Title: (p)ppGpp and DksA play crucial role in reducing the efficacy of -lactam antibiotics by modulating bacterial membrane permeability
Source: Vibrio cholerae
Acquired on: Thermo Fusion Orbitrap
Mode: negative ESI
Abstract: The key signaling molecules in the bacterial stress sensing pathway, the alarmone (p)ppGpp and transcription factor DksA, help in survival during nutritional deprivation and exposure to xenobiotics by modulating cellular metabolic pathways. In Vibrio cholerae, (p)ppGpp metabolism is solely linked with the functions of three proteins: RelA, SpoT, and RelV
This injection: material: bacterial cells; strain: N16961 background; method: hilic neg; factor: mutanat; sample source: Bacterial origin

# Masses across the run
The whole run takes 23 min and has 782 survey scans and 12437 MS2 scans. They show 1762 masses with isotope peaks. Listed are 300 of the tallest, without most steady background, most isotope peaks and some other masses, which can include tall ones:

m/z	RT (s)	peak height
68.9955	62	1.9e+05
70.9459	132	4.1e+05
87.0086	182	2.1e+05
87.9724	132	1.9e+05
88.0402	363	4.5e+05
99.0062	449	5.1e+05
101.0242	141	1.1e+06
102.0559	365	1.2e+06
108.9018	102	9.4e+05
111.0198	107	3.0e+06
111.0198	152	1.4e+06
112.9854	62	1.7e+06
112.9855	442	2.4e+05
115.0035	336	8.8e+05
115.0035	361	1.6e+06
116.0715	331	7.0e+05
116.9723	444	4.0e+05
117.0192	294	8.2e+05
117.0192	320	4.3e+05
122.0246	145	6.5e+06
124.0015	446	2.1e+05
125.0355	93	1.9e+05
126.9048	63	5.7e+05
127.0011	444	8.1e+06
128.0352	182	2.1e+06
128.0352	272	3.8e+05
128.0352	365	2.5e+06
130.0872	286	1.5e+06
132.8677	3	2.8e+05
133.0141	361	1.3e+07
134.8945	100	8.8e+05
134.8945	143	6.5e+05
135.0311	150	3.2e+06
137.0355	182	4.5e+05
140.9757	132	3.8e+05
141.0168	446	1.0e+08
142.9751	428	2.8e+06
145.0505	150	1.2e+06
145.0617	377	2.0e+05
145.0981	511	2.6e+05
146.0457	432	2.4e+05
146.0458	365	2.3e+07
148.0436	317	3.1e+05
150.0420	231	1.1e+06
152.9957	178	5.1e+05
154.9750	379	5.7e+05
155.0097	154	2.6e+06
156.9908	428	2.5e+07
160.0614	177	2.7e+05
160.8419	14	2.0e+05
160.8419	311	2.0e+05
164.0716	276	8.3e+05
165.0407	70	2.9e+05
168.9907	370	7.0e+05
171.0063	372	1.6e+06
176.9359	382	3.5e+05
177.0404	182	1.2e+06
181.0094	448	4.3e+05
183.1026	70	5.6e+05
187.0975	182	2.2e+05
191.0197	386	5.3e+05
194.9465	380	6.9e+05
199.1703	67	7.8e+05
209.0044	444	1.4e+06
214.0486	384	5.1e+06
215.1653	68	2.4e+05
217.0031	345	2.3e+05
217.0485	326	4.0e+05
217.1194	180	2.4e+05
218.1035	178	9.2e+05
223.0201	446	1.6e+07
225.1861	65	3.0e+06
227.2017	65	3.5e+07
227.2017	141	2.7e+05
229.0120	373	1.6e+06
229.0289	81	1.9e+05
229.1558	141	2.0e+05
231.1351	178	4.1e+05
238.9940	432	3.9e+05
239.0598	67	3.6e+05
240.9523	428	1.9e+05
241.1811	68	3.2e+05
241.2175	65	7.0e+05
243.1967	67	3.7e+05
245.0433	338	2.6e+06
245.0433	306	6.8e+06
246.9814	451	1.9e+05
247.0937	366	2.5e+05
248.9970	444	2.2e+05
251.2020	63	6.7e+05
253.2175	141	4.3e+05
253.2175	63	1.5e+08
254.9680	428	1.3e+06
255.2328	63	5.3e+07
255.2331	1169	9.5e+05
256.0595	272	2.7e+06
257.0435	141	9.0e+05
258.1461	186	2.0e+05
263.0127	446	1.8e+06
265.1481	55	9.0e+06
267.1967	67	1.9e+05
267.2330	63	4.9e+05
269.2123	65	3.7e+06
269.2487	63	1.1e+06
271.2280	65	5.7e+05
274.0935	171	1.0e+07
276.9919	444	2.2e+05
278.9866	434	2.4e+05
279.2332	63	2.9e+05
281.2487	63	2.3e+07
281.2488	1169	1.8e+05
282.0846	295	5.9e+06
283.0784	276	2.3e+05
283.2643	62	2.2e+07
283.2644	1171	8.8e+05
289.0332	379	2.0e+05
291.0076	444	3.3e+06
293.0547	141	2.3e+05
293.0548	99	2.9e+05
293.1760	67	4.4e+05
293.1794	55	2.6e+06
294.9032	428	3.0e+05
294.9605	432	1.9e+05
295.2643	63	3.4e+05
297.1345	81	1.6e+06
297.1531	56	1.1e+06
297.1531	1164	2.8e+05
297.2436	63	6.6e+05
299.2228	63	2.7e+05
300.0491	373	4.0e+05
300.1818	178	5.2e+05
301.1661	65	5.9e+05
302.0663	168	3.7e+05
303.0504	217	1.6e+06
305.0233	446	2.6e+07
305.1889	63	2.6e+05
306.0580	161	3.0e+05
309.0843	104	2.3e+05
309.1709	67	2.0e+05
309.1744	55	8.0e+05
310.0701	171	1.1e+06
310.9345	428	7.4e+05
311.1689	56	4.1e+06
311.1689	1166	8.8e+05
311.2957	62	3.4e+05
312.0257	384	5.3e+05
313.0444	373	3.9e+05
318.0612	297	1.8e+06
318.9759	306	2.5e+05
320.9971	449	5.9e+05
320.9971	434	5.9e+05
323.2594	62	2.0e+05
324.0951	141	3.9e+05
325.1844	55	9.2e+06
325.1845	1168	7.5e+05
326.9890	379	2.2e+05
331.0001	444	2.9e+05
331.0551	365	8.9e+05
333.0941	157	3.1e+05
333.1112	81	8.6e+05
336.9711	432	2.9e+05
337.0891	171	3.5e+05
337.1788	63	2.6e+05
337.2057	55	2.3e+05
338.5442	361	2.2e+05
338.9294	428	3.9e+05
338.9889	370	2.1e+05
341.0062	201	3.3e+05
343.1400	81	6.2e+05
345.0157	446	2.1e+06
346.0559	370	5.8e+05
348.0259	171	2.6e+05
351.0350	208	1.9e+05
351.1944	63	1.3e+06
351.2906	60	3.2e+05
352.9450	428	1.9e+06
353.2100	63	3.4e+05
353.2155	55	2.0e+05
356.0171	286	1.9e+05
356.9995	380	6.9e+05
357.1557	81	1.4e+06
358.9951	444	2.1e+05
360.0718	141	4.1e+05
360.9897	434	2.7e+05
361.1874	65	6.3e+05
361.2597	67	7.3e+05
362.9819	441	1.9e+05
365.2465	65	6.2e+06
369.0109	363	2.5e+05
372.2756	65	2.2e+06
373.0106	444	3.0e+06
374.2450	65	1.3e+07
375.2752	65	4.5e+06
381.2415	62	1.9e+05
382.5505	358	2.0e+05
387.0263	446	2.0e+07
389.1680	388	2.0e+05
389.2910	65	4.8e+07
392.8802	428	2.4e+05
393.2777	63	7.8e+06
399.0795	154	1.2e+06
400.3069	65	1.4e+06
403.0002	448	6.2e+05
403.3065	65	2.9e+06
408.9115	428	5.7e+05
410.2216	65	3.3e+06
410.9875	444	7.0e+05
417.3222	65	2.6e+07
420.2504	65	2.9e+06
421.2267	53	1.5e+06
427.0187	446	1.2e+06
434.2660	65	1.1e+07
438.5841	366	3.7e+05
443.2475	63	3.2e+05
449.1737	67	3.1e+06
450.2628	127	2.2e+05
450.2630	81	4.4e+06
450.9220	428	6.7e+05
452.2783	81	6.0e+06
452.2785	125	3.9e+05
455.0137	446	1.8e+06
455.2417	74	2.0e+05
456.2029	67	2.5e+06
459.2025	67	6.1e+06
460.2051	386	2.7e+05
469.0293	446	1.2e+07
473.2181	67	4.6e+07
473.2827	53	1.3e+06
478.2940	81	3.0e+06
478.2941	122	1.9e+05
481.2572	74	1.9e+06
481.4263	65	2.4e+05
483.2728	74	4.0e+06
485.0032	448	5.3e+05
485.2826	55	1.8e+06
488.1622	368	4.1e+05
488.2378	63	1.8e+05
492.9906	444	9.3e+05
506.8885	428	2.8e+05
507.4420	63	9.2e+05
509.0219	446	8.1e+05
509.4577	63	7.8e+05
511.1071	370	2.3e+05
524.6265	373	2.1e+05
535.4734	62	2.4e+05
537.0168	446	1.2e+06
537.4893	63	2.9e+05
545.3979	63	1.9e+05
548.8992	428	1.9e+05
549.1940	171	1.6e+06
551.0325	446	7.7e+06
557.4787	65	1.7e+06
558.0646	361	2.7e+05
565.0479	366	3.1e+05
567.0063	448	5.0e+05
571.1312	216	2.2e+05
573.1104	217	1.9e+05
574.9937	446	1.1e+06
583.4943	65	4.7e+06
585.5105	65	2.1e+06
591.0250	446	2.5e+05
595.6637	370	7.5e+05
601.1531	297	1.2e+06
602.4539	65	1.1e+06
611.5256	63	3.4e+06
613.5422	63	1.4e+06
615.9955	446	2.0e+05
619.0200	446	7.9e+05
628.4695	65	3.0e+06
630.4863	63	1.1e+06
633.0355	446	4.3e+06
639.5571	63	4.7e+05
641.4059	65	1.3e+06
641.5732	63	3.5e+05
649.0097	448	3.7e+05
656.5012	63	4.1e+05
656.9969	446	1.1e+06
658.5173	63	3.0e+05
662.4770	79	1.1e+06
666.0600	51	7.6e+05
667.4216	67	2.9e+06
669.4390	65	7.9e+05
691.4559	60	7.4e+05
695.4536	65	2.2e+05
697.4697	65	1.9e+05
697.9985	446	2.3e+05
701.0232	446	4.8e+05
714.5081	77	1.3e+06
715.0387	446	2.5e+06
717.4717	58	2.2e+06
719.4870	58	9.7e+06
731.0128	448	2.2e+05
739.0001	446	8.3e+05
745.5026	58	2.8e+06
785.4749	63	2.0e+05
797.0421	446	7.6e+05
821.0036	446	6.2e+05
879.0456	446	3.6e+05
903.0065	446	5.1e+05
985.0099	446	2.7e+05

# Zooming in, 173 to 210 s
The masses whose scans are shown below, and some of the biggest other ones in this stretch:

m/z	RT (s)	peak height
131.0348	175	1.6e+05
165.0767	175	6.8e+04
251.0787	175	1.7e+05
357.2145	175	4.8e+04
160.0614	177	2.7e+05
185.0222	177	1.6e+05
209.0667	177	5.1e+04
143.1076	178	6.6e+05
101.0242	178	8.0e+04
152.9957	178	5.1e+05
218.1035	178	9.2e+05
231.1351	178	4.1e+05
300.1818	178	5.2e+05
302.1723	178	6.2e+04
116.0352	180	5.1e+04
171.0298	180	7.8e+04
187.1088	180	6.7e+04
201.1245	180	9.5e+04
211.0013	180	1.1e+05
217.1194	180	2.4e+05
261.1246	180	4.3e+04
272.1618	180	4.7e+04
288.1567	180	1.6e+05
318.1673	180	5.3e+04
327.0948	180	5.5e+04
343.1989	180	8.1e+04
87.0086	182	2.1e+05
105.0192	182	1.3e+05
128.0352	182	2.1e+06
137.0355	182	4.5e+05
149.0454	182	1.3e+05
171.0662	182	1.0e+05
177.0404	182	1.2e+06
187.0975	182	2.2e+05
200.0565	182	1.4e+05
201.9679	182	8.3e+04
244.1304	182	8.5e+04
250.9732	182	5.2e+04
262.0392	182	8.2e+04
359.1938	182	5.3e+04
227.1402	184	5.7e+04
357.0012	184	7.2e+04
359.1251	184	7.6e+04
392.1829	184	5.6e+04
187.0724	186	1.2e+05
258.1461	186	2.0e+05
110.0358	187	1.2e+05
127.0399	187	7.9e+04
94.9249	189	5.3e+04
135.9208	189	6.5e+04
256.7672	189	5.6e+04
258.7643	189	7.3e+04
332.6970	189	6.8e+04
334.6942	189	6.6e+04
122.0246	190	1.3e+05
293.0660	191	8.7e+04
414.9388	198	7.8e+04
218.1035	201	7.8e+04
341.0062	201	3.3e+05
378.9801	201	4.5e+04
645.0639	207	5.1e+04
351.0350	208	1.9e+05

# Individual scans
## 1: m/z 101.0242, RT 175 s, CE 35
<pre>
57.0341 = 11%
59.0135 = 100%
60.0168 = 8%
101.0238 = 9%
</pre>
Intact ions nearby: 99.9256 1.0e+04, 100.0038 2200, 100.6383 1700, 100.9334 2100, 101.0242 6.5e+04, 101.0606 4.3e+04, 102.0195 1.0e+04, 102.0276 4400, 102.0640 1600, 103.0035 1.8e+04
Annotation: C4H5O3-; most likely C4H6O3 as [M-H]-. No structure assigned. (p = 0.95).
Possible structures for C4H6O3 [M-H]- (probability): 0.10 3-hydroxybut-3-enoic Acid, C=C(O)CC(=O)O | 0.04 Acetic anhydride, CC(=O)OC(C)=O | 0.86 something else
Peak formulas, by exact mass: 101.0238: precursor | 59.0135: C2H3O2- loss of C2H2O | 57.0341: C3H5O- loss of CO2

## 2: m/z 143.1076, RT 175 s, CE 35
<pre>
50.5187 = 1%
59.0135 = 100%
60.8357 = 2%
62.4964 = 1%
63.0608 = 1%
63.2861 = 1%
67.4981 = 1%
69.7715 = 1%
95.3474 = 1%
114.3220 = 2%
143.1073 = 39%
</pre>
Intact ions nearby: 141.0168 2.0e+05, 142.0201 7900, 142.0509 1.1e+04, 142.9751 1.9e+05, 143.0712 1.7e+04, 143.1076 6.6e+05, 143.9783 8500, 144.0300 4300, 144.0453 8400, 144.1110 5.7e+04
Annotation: C8H15O2-; most likely C8H16O2 as [M-H]-. No structure assigned. A better scan would help confirm this. (p = 0.80).
Possible structures for C8H16O2 [M-H]- (probability): 0.22 Hexyl acetate, CCCCCCOC(C)=O | 0.78 something else
Peak formulas, by exact mass: 143.1073: precursor | 59.0135: C2H3O2- loss of C6H12

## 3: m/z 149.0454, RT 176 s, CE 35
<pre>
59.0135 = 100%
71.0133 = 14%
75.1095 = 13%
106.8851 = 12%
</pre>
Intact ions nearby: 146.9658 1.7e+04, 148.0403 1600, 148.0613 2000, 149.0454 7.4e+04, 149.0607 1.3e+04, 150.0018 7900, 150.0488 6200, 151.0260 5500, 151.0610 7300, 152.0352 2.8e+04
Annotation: Composition C5H9O5-; not identified further. May be an in-source fragment. (p = 1.00).
Peak formulas, by exact mass: 71.0133: C3H3O2- loss of C2H6O3 | 59.0135: C2H3O2- loss of C3H6O3

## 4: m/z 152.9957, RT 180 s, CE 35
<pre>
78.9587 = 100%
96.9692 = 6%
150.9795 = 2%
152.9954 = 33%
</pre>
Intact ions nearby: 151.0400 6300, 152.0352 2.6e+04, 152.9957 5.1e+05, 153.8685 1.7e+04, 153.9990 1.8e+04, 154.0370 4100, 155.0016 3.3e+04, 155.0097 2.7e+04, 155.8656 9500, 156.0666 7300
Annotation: Likely inorganic or metal-containing ion. (p = 0.80)

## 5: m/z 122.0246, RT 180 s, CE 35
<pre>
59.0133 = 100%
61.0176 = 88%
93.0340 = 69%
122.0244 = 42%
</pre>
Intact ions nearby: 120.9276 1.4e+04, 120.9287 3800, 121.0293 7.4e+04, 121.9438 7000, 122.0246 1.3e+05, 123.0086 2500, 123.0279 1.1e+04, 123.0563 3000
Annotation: Tentative composition C6H4NO2-. A better scan would help confirm this.

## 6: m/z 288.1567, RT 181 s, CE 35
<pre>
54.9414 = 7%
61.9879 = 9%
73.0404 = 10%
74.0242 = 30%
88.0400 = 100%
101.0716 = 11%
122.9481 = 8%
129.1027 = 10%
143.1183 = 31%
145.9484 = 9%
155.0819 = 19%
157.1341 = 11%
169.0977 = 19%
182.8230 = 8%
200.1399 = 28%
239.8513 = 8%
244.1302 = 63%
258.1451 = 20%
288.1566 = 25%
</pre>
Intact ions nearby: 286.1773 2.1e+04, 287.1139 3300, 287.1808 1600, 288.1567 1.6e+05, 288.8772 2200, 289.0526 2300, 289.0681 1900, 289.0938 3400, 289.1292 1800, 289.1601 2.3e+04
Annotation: C12H22N3O5-; most likely C12H23N3O5 as [M-H]-. No structure assigned. (p = 0.98).
Peak formulas, by exact mass: 288.1566: precursor | 258.1451: C11H20N3O4- loss of CH2O | 244.1302: C10H18N3O4- loss of C2H4O | 200.1399: C9H18N3O2- loss of C3H4O3 | 169.0977: C8H13N2O2- | 157.1341: C8H17N2O- | 155.0819: C7H11N2O2- | 143.1183: C7H15N2O- | 129.1027: C6H13N2O- | 101.0716: C4H9N2O- | 88.0400: C3H6NO2- | 74.0242: C2H4NO2- | 73.0404: C2H5N2O-

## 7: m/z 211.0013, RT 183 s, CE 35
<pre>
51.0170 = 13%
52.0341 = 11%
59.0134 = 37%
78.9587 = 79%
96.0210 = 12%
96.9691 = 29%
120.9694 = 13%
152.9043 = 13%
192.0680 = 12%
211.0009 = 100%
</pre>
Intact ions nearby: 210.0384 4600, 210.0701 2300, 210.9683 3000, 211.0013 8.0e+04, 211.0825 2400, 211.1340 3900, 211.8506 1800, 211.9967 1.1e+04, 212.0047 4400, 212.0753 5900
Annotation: C5H8O7P-; most likely C5H9O7P as [M-H]-. No structure assigned. (p = 0.93).
Possible structures for C5H9O7P [M-H]- (probability): 0.15 O=P1(O)OC2OCC(O)C(O)C2O1 | 0.14 O=P1(O)OC2OC(CO)C(O)C2O1 | 0.71 something else
Peak formulas, by exact mass: 211.0009: precursor | 120.9694: C2H2O4P- loss of C3H6O3 | 96.9691: H2O4P- | 96.0210: C5H4O2-• | 78.9587: O3P- | 59.0134: C2H3O2-

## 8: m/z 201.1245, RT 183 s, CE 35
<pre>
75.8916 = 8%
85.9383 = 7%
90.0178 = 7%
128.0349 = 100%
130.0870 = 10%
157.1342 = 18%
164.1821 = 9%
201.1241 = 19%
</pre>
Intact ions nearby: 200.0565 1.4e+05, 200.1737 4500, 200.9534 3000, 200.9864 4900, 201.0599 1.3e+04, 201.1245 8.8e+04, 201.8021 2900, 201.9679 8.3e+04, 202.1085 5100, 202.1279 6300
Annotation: C9H17N2O3-; most likely C9H18N2O3 as [M-H]-. No structure assigned. (p = 0.92). Class: Carboxylic acids and derivatives.
Peak formulas, by exact mass: 201.1241: precursor | 157.1342: C8H17N2O- loss of CO2 | 130.0870: C6H12NO2- loss of C3H5NO | 128.0349: C5H6NO3- loss of C4H11N

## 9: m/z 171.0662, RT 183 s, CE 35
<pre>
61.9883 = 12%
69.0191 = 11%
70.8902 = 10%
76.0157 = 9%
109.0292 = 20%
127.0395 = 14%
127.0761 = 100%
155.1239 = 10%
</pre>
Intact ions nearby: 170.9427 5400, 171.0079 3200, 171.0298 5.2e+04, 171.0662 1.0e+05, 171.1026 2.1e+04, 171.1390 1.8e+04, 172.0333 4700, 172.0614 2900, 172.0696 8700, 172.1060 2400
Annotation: Composition C8H11O4-; not identified further. (p = 0.99).
Peak formulas, by exact mass: 127.0761: C7H11O2- loss of CO2 | 127.0395: C6H7O3- loss of C2H4O | 109.0292: C6H5O2- loss of C2H6O2

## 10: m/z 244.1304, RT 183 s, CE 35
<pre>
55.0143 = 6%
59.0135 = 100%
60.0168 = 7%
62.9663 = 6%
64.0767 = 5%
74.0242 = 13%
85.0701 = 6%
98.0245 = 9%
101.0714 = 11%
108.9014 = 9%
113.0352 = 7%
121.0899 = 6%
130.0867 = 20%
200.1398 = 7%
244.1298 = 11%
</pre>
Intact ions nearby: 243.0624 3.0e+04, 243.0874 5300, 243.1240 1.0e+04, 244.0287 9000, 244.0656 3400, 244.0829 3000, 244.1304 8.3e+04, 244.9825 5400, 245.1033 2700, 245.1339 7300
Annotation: Comes out with scan 6, whose fragments include this mass, so it may be a piece broken off in the ion source. Without that clue: Composition C10H18N3O4-; not identified further. (p = 1.00).
Peak formulas, by exact mass: 244.1298: precursor | 200.1398: C9H18N3O2- loss of CO2 | 130.0867: C6H12NO2- | 113.0352: C4H5N2O2- | 101.0714: C4H9N2O- | 98.0245: C4H4NO2- | 74.0242: C2H4NO2- | 59.0135: C2H3O2-

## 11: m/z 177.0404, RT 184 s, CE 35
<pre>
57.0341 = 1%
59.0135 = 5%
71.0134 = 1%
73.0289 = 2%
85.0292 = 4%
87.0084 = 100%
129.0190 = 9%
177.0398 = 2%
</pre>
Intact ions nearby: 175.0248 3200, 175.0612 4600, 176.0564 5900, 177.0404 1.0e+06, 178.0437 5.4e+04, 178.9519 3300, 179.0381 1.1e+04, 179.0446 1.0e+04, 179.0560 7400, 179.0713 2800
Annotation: [M-H]-, C6H10O6, O=C(O)C(=O)CC(O)C(O)CO, 2-keto-3-deoxy-d-gluconic acid [level 2]. Class: Organic acids and derivatives > Keto acids and derivatives.
Peak formulas, by exact mass: 177.0398: precursor | 129.0190: C5H5O4- loss of CH4O2 | 87.0084: C3H3O3- loss of C3H6O3 | 85.0292: C4H5O2- loss of C2H4O4 | 73.0289: C3H5O2- | 71.0134: C3H3O2- | 59.0135: C2H3O2- acetate or sugar cross-ring ion | 57.0341: C3H5O-

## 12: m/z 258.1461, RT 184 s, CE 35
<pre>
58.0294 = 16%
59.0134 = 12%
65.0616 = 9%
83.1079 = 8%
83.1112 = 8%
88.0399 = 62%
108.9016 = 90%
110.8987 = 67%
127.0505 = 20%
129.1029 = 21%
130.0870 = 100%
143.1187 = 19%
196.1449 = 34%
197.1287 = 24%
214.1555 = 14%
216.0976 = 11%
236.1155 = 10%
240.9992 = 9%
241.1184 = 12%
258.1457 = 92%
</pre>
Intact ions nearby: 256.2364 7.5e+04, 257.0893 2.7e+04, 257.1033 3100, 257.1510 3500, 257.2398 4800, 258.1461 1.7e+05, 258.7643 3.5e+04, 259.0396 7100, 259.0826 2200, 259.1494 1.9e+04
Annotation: C11H20N3O4-; most likely C11H21N3O4 as [M-H]-. No structure assigned. (p = 0.96). Class: Carboxylic acids and derivatives.
Peak formulas, by exact mass: 258.1457: precursor | 241.1184: C11H17N2O4- loss of NH3 | 216.0976: C8H14N3O4- loss of C3H6 | 214.1555: C10H20N3O2- loss of CO2 | 197.1287: C10H17N2O2- loss of CH3NO2 | 196.1449: C10H18N3O- loss of CH2O3 | 143.1187: C7H15N2O- | 130.0870: C6H12NO2- | 129.1029: C6H13N2O- | 127.0505: C5H7N2O2- | 88.0399: C3H6NO2- | 59.0134: C2H3O2- | 58.0294: C2H4NO-

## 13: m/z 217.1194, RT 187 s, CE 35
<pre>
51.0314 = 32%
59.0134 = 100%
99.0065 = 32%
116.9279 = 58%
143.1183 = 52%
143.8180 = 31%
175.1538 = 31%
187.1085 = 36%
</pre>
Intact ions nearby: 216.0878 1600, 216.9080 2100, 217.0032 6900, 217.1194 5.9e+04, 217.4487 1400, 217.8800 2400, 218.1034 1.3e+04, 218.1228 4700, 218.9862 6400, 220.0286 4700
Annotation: Composition C9H17N2O4-; not identified further. (p = 0.91).
Peak formulas, by exact mass: 187.1085: C8H15N2O3- loss of CH2O | 143.1183: C7H15N2O- loss of C2H2O3 | 59.0134: C2H3O2-

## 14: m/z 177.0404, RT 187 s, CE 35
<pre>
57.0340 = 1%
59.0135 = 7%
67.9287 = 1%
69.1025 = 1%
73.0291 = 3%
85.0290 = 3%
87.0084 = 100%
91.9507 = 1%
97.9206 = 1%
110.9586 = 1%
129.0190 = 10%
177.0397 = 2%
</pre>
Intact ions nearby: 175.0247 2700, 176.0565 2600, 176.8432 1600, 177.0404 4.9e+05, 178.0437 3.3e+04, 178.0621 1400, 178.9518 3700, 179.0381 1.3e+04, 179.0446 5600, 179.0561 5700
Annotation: Putatively 2-keto-3-deoxy-d-gluconic acid (C6H10O6, [M-H]-): O=C(O)C(=O)CC(O)C(O)CO. Class: Keto acids and derivatives.
Peak formulas, by exact mass: 177.0397: precursor | 129.0190: C5H5O4- loss of CH4O2 | 87.0084: C3H3O3- loss of C3H6O3 | 85.0290: C4H5O2- loss of C2H4O4 | 73.0291: C3H5O2- | 59.0135: C2H3O2- acetate or sugar cross-ring ion | 57.0340: C3H5O-

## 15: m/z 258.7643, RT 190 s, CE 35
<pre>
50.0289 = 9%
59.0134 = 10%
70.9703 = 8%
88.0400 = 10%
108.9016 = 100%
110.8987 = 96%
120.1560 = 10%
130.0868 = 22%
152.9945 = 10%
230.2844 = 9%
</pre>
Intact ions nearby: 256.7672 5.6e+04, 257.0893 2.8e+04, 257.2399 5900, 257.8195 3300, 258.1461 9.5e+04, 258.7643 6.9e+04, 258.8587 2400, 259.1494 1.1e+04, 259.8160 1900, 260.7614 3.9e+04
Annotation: Likely inorganic or metal-containing ion. (p = 0.80) The spectrum may be mixed.

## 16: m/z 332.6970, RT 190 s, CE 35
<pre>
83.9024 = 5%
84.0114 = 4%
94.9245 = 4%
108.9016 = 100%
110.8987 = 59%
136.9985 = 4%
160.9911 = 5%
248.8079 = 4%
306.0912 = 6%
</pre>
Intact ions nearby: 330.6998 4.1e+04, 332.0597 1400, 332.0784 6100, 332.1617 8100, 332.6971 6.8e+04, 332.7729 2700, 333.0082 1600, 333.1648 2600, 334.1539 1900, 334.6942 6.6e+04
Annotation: Likely inorganic or metal-containing ion. (p = 0.65)

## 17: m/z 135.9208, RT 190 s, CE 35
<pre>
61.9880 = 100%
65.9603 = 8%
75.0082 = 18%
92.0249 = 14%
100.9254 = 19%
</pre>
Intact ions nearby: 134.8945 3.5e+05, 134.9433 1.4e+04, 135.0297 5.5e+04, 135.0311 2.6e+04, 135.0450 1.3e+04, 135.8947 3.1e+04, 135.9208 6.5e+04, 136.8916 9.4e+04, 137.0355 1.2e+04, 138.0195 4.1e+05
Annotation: No annotation.

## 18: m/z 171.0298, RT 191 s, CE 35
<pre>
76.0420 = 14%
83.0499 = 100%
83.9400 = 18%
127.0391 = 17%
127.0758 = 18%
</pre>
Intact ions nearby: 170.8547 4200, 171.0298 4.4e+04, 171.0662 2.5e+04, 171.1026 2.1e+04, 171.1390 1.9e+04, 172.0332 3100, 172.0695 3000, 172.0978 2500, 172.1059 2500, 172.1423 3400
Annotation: C7H7O5-; most likely C7H8O5 as [M-H]-. No structure assigned. (p = 0.78) The spectrum may be mixed.
Possible structures for C7H8O5 [M-H]- (probability): 0.13 2-oxohept-4-enedioate, O=C(O)CC=CCC(=O)C(=O)O | 0.09 2-(2,6-dioxooxan-4-yl)acetic acid, O=C(O)CC1CC(=O)OC(=O)C1 | 0.03 O=C(O)C=CC(O)C=CC(=O)O (in silico) | 0.75 something else
Peak formulas, by exact mass: 127.0391: C6H7O3- loss of CO2 | 83.0499: C5H7O- loss of C2O4

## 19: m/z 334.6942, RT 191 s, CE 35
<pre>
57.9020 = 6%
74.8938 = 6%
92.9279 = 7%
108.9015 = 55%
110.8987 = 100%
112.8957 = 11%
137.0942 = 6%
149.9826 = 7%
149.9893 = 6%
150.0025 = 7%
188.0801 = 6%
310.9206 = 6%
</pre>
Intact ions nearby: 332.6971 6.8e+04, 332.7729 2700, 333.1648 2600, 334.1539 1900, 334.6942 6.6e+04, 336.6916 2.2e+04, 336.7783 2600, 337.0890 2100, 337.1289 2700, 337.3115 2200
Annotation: Likely inorganic or metal-containing ion. (p = 0.80)

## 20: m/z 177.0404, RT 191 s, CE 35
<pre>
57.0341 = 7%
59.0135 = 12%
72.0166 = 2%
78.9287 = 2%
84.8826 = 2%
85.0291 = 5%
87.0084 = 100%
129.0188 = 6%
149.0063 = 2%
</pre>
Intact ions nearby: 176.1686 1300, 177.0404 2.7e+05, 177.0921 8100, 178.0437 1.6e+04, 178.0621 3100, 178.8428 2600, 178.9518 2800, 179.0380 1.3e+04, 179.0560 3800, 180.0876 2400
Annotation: Neutral formula C6H10O6 ([M-H]-); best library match 2-keto-3-deoxy-d-gluconic acid, SMILES O=C(O)C(=O)CC(O)C(O)CO. Compound class: Keto acids and derivatives.
Peak formulas, by exact mass: 129.0188: C5H5O4- loss of CH4O2 | 87.0084: C3H3O3- loss of C3H6O3 | 85.0291: C4H5O2- loss of C2H4O4 | 59.0135: C2H3O2- acetate or sugar cross-ring ion | 57.0341: C3H5O-

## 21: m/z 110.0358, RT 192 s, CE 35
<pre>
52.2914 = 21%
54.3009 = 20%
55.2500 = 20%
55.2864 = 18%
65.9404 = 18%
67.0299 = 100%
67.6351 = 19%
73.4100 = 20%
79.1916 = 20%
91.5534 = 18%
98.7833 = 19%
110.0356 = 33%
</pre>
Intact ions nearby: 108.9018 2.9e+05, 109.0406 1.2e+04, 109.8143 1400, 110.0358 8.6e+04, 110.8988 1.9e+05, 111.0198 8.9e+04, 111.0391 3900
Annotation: Composition C4H4N3O-; not identified further. A better scan would help confirm this. Much of the strong signal is not assigned to this ion.

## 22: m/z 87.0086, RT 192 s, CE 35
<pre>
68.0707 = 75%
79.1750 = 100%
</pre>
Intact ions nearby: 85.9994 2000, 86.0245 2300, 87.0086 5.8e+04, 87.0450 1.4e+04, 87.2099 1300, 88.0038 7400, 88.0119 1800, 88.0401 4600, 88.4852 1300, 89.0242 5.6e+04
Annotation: Appears at about the same time as scan 11, which has this ion among its fragments, so it may be a piece formed before the scan. From this scan alone: Composition C3H3O3-; not identified further. May be an in-source fragment. Much of the strong signal is not assigned to this ion.

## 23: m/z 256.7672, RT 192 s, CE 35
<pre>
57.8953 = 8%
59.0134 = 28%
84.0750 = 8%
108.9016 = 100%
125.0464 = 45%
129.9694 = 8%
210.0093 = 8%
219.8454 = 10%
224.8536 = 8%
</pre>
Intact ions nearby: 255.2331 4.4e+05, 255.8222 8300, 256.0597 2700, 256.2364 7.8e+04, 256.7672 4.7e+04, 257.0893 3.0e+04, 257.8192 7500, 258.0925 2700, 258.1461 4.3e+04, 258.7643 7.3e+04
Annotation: Likely inorganic or metal-containing ion. A better scan would help confirm this. (p = 0.78) The spectrum may be mixed.

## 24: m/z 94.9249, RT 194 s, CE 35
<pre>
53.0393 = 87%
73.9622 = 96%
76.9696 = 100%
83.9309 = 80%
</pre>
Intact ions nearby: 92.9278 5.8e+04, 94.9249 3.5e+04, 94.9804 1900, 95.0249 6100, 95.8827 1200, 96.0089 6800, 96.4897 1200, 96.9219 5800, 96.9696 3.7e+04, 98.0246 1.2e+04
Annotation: Likely inorganic or metal-containing ion. (p = 0.65)

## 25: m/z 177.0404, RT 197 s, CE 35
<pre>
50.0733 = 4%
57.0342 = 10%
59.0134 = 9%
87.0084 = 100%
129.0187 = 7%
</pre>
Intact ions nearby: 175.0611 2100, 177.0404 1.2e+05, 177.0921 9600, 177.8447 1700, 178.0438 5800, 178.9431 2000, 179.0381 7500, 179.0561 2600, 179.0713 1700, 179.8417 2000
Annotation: Composition C6H9O6-; not identified further. (p = 1.00). Class: Keto acids and derivatives.
Peak formulas, by exact mass: 129.0187: C5H5O4- loss of CH4O2 | 87.0084: C3H3O3- loss of C3H6O3 | 59.0134: C2H3O2- | 57.0342: C3H5O-

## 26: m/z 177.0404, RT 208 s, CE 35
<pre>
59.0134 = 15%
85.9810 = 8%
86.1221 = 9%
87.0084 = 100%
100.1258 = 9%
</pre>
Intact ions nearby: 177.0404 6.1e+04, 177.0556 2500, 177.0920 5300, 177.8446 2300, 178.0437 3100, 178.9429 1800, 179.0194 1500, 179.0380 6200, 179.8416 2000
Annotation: Composition C6H9O6-; not identified further. (p = 1.00).
Peak formulas, by exact mass: 87.0084: C3H3O3- loss of C3H6O3 | 59.0134: C2H3O2-

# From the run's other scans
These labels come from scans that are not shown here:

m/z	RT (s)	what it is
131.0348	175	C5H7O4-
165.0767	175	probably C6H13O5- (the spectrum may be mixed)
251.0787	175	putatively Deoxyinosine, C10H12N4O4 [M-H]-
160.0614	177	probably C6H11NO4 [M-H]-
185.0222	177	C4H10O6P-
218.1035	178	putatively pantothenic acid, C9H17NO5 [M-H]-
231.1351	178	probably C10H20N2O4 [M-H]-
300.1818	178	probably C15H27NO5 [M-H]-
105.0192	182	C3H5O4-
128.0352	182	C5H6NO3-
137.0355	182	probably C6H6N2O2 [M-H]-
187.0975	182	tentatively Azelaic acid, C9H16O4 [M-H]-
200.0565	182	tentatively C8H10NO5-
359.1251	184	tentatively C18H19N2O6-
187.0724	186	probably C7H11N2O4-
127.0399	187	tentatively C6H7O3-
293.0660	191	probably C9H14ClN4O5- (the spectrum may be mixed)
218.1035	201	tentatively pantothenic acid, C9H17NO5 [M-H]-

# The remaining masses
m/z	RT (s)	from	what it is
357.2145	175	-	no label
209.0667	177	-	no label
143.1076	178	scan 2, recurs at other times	probably C8H16O2 [M-H]- (perhaps background, or a peak's tail)
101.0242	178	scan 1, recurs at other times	probably C4H6O3 [M-H]- (perhaps background, or a peak's tail)
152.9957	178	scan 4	probably an inorganic or metal-containing ion
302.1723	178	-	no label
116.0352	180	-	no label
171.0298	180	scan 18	probably C7H8O5 [M-H]- (the spectrum may be mixed)
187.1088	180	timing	probably an in-source fragment of the molecule that gives 217.1194 (C9H17N2O4-)
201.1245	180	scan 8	probably C9H18N2O3 [M-H]-
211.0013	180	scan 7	probably C5H9O7P [M-H]-
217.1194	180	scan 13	C9H17N2O4-
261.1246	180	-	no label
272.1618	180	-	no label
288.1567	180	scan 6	probably C12H23N3O5 [M-H]-
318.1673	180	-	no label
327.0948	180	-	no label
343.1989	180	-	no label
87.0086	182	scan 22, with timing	C3H3O3-, probably an in-source fragment of the molecule that gives 177.0404 (putatively 2-keto-3-deoxy-d-gluconic acid)
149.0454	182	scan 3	C5H9O5-
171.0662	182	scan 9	C8H11O4-
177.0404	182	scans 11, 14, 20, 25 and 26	putatively 2-keto-3-deoxy-d-gluconic acid, C6H10O6 [M-H]-
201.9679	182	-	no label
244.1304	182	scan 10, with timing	C10H18N3O4-, probably an in-source fragment of the molecule that gives 288.1567 (C12H23N3O5)
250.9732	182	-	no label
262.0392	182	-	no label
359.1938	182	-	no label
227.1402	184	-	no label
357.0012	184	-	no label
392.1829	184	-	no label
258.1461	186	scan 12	probably C11H21N3O4 [M-H]-
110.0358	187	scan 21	probably C4H4N3O- (the spectrum may be mixed)
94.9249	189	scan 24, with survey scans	probably an isotope peak of 92.9278
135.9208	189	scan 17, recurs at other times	no label (perhaps background, or a peak's tail)
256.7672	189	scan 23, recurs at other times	probably an inorganic or metal-containing ion (perhaps background, or a peak's tail)
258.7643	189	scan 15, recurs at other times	probably an inorganic or metal-containing ion (perhaps background, or a peak's tail)
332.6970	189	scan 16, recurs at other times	probably an inorganic or metal-containing ion (perhaps background, or a peak's tail)
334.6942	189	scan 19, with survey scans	probably an isotope peak of 332.6970
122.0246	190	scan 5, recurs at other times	tentatively C6H4NO2- (perhaps background, or a peak's tail)
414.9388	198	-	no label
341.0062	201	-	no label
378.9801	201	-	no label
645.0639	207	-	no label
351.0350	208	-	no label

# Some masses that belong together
- At 180 s, 2 masses probably come from one molecule, C12H23N3O5: 288.1567 [M-H]- and 244.1304 fragment.
- At 182 s, 2 masses probably come from one molecule, putatively 2-keto-3-deoxy-d-gluconic acid (C6H10O6): 177.0404 [M-H]- and 87.0086 fragment.